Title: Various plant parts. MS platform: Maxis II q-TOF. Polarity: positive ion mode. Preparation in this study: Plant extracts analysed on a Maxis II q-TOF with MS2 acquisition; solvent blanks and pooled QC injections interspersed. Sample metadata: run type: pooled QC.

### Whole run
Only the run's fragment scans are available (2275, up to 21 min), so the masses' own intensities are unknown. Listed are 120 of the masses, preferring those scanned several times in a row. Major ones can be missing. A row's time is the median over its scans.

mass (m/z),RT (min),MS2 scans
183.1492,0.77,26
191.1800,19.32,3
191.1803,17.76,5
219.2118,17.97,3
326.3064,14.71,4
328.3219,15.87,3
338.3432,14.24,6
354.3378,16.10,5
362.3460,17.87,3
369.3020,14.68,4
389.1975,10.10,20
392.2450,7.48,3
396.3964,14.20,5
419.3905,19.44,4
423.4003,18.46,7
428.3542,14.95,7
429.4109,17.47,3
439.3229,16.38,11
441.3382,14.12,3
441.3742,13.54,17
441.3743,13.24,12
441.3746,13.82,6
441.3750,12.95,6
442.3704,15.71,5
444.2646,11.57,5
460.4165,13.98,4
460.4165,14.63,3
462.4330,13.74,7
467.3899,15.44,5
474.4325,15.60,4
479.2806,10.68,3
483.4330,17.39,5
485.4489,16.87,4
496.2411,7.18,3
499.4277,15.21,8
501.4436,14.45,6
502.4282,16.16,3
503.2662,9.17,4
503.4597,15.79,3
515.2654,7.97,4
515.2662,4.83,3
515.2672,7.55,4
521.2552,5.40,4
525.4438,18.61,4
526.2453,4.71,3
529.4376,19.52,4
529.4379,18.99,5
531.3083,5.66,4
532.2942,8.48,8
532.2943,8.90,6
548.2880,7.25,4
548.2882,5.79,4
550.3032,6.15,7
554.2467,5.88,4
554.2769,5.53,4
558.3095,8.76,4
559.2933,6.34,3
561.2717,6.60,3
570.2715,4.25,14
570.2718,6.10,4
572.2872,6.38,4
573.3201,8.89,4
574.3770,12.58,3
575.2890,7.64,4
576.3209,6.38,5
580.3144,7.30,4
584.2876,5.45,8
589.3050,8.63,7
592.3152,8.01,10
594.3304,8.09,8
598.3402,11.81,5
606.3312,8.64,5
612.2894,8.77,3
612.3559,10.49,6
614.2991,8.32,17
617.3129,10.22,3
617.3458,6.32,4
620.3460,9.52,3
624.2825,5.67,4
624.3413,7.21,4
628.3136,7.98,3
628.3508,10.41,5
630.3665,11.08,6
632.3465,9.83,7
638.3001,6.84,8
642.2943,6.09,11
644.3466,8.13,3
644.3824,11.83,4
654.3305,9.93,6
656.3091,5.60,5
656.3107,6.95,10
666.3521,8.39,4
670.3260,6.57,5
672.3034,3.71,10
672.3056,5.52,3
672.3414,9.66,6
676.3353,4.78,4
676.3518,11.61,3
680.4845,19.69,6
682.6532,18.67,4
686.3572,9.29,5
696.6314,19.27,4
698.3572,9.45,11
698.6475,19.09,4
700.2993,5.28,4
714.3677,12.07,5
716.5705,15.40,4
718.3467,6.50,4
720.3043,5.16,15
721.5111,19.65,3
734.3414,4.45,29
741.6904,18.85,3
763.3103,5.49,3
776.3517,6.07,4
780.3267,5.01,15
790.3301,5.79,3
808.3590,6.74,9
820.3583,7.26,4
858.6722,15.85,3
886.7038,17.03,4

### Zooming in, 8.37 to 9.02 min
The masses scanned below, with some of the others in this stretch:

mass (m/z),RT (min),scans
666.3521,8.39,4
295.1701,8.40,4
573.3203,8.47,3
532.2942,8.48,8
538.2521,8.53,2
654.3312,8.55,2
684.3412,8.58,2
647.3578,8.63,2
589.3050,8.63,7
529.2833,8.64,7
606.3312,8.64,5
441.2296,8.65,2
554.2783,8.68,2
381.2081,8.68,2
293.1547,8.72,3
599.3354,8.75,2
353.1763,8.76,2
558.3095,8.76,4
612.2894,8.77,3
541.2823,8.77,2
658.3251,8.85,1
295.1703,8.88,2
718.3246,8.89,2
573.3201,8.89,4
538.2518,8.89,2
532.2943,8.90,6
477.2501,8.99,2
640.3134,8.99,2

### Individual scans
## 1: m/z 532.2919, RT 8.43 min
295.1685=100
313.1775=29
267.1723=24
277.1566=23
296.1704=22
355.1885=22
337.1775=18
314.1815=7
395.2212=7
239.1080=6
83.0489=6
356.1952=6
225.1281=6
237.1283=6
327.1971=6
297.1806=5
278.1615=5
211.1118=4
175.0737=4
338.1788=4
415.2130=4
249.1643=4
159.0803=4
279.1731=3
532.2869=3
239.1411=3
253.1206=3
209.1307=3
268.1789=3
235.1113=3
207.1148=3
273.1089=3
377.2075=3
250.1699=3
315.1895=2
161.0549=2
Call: Ion C29H42NO8+, likely [M+NH4]+ of C29H38O8; structure open. Likely class: Prenol lipids. This scan alone may not settle the call.

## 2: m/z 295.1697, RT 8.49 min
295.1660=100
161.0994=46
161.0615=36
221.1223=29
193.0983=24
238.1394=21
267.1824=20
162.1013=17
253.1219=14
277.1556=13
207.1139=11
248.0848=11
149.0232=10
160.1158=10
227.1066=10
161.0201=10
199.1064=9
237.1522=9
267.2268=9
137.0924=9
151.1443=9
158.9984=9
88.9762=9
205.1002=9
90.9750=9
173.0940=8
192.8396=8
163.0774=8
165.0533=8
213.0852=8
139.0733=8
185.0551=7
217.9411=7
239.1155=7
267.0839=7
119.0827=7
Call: Precursor loses C3H6 to 253.1219, C5H8 to 227.1066. Best ion formula, uncertain: C20H23O2+. This scan alone may not settle the call. Some main peaks are unassigned, so the spectrum may be mixed.

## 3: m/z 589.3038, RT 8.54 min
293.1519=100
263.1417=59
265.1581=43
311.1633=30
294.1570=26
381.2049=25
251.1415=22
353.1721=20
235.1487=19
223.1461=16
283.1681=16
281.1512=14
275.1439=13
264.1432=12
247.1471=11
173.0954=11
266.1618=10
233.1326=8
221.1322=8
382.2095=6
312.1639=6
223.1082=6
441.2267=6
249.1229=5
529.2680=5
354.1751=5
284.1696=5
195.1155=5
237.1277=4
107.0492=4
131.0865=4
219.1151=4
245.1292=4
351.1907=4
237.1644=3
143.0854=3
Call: Best ion formula, uncertain: C32H45O10+. Another ion of the same compound would help confirm this.

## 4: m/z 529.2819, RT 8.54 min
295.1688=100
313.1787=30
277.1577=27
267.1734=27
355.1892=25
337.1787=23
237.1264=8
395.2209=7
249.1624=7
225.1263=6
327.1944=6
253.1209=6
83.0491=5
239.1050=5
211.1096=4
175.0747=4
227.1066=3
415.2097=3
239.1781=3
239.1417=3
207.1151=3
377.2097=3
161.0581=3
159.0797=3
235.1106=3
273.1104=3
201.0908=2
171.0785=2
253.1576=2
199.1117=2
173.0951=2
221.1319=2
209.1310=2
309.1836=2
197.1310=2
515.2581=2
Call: Best ion formula, uncertain: C30H41O8+. Another ion of the same compound would help confirm this.

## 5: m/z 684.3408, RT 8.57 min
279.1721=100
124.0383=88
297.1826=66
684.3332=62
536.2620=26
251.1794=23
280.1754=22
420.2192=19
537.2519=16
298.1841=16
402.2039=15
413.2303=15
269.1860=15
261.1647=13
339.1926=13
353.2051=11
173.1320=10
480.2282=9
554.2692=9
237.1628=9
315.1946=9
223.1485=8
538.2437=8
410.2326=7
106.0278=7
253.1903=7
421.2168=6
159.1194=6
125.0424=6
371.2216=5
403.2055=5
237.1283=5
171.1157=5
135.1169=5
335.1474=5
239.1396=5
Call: Ion C37H50NO11+, likely [M+H]+ of C37H49NO11; structure open.

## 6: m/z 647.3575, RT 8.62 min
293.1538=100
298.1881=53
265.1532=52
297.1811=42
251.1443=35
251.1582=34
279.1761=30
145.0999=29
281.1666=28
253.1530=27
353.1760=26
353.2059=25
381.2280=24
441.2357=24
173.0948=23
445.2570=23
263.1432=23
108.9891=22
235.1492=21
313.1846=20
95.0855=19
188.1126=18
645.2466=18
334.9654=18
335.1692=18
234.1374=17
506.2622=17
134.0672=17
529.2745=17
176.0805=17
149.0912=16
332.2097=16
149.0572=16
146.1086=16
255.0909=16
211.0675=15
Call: Best ion formula, uncertain: C34H51N2O10+. Another ion of the same compound would help confirm this.

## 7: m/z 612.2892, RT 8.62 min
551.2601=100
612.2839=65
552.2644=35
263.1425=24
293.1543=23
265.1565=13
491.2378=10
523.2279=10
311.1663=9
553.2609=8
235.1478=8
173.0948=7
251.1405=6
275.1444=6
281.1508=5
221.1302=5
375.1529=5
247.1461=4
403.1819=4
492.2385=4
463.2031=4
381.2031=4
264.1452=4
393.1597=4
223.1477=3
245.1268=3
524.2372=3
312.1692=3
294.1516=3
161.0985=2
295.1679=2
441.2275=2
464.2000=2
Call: Ion C32H44NaO10+, likely [M+Na]+ of C32H44O10; structure open. What was isolated is the M+1 isotope of that ion.

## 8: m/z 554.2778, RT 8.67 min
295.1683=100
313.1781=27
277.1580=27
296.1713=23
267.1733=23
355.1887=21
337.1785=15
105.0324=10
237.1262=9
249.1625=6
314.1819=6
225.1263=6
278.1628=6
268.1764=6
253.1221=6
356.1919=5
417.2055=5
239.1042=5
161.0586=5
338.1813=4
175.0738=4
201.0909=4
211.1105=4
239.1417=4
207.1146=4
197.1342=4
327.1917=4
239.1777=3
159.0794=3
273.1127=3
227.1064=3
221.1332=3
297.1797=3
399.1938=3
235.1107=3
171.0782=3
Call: Ion C31H40NO8+, likely [M+NH4]+ of C31H36O8; structure open. Likely class: Prenol lipids.

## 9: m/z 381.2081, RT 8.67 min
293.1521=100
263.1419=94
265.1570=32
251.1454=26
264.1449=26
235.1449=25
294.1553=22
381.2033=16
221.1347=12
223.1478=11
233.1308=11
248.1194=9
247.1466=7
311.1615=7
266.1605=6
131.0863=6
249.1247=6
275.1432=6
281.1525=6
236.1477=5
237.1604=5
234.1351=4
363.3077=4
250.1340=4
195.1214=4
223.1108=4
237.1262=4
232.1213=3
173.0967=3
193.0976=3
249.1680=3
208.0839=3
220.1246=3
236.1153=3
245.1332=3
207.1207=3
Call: Best ion formula, uncertain: C24H29O4+.

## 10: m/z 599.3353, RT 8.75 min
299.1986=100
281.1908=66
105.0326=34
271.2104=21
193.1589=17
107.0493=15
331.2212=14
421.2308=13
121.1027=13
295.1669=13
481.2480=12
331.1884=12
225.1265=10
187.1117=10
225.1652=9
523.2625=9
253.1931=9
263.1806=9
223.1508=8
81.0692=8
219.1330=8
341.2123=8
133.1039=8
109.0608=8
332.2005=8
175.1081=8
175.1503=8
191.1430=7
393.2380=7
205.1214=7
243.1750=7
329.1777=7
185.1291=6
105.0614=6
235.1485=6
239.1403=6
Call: Best ion formula, uncertain: C33H47N2O8+. Another ion of the same compound would help confirm this.

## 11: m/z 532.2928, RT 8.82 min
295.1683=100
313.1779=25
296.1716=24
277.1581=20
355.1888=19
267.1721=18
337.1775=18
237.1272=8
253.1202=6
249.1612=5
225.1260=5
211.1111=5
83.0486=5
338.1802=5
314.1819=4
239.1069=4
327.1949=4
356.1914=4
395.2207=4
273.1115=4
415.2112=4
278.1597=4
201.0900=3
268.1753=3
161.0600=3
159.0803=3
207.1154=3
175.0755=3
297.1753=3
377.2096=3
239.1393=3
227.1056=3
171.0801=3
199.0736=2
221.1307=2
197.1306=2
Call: Ion C29H42NO8+, likely [M+NH4]+ of C29H38O8; structure open. Likely class: Prenol lipids. This scan alone may not settle the call.

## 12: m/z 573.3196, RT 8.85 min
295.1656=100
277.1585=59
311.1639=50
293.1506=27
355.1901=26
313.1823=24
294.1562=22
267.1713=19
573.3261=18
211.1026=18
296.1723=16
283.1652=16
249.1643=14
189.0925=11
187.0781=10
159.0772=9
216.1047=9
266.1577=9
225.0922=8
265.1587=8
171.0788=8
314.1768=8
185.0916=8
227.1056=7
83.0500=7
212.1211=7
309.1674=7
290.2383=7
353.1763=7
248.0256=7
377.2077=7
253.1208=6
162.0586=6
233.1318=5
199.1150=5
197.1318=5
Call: Best ion formula, uncertain: C31H45N2O8+. Another ion of the same compound would help confirm this.

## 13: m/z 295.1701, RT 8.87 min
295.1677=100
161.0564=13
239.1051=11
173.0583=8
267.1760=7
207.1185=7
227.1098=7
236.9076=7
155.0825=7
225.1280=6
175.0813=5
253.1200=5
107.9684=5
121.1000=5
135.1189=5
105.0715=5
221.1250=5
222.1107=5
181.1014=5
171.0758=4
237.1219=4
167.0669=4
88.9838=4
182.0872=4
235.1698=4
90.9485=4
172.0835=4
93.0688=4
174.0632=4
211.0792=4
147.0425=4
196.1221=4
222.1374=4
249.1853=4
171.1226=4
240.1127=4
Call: Precursor loses CO to 267.1760, C4H8 to 239.1051. Best ion formula, uncertain: C20H23O2+. This scan alone may not settle the call.

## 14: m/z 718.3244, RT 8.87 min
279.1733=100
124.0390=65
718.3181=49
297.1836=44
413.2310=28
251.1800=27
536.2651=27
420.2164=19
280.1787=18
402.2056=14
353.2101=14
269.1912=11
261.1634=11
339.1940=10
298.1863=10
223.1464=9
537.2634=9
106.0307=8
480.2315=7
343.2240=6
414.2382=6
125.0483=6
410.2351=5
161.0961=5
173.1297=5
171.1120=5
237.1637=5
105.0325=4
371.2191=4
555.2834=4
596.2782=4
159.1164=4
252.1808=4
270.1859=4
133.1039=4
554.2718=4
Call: Ion C40H48NO11+, likely [M+H]+ of C40H47NO11; structure open.

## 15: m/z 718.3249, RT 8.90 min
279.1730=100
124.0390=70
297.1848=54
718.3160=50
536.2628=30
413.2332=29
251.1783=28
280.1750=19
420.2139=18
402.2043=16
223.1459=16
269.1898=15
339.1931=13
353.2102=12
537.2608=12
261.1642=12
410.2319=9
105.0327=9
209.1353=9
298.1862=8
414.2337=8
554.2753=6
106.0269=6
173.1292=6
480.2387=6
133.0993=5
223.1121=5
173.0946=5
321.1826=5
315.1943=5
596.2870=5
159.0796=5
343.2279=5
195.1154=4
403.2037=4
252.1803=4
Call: Ion C40H48NO11+, likely [M+H]+ of C40H47NO11; structure open.

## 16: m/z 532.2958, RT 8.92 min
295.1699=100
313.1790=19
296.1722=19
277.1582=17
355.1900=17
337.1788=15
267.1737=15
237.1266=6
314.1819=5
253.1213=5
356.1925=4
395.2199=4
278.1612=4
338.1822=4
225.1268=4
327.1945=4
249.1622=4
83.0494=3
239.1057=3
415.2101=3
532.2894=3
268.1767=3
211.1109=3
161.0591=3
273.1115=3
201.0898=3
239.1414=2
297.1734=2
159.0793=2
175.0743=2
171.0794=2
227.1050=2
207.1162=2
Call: Ion C29H42NO8+, likely [M+NH4]+ of C29H38O8; structure open. Likely class: Prenol lipids. This scan alone may not settle the call.

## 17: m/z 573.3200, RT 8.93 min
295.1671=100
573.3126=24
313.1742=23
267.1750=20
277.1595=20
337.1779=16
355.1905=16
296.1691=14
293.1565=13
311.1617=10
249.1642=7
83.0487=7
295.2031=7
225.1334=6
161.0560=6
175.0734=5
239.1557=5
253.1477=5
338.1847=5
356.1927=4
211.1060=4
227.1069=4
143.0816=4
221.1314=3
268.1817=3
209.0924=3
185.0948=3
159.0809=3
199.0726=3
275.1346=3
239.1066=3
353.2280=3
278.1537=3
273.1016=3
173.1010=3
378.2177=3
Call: Best ion formula, uncertain: C31H45N2O8+. Another ion of the same compound would help confirm this.

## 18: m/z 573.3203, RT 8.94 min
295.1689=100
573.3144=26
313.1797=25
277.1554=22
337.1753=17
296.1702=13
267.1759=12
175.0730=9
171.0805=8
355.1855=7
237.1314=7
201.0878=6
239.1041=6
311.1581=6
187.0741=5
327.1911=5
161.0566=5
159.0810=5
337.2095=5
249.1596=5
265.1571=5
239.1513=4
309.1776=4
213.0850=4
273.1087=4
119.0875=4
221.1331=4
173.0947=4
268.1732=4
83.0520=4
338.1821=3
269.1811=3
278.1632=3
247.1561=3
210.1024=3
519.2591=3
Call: Best ion formula, uncertain: C31H45N2O8+. Another ion of the same compound would help confirm this.

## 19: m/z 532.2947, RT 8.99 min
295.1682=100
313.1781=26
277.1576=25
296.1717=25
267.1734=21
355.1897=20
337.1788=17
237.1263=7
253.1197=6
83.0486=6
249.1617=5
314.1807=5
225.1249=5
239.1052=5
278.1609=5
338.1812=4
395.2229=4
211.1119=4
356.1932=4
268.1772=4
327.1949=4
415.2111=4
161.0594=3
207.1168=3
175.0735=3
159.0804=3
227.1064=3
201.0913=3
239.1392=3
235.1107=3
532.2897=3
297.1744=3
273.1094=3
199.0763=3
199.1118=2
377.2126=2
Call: Ion C29H42NO8+, likely [M+NH4]+ of C29H38O8; structure open. Likely class: Prenol lipids. This scan alone may not settle the call.

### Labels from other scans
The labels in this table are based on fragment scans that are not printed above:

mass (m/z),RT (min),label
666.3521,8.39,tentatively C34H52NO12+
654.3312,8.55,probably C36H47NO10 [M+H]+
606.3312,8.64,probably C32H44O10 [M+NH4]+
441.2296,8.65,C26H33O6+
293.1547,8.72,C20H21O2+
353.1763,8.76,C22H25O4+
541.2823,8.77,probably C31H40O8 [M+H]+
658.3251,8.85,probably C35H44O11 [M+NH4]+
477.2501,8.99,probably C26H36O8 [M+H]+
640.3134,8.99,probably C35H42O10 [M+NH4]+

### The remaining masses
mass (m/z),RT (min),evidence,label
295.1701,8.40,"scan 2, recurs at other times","tentatively C20H23O2+ (the spectrum may be mixed) (perhaps background, or a peak's tail)"
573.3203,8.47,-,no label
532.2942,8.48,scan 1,probably C29H38O8 [M+NH4]+
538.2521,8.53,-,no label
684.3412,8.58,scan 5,probably C37H49NO11 [M+H]+
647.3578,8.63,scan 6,tentatively C34H51N2O10+
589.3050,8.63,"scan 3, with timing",probably [M+H]+ of the molecule that gives 606.3312 (C32H44O10)
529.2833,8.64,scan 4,tentatively C30H41O8+
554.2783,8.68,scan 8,probably C31H36O8 [M+NH4]+
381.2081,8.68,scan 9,tentatively C24H29O4+
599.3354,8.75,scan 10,tentatively C33H47N2O8+
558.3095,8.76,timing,probably [M+NH4]+ of the molecule that gives 541.2823 (C31H40O8)
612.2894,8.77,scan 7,perhaps an isotope peak of C32H44NaO10+
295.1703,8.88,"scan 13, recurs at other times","tentatively C20H23O2+ (perhaps background, or a peak's tail)"
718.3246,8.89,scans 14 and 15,probably C40H47NO11 [M+H]+
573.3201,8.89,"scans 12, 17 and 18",tentatively C31H45N2O8+
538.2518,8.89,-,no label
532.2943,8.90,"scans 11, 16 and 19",probably C29H38O8 [M+NH4]+

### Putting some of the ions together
- At 8.64 min, 2 masses probably come from one molecule, C32H44O10: 606.3312 [M+NH4]+ and 589.3050 [M+H]+.
- At 8.77 min, 2 masses probably come from one molecule, C31H40O8: 541.2823 [M+H]+ and 558.3095 [M+NH4]+.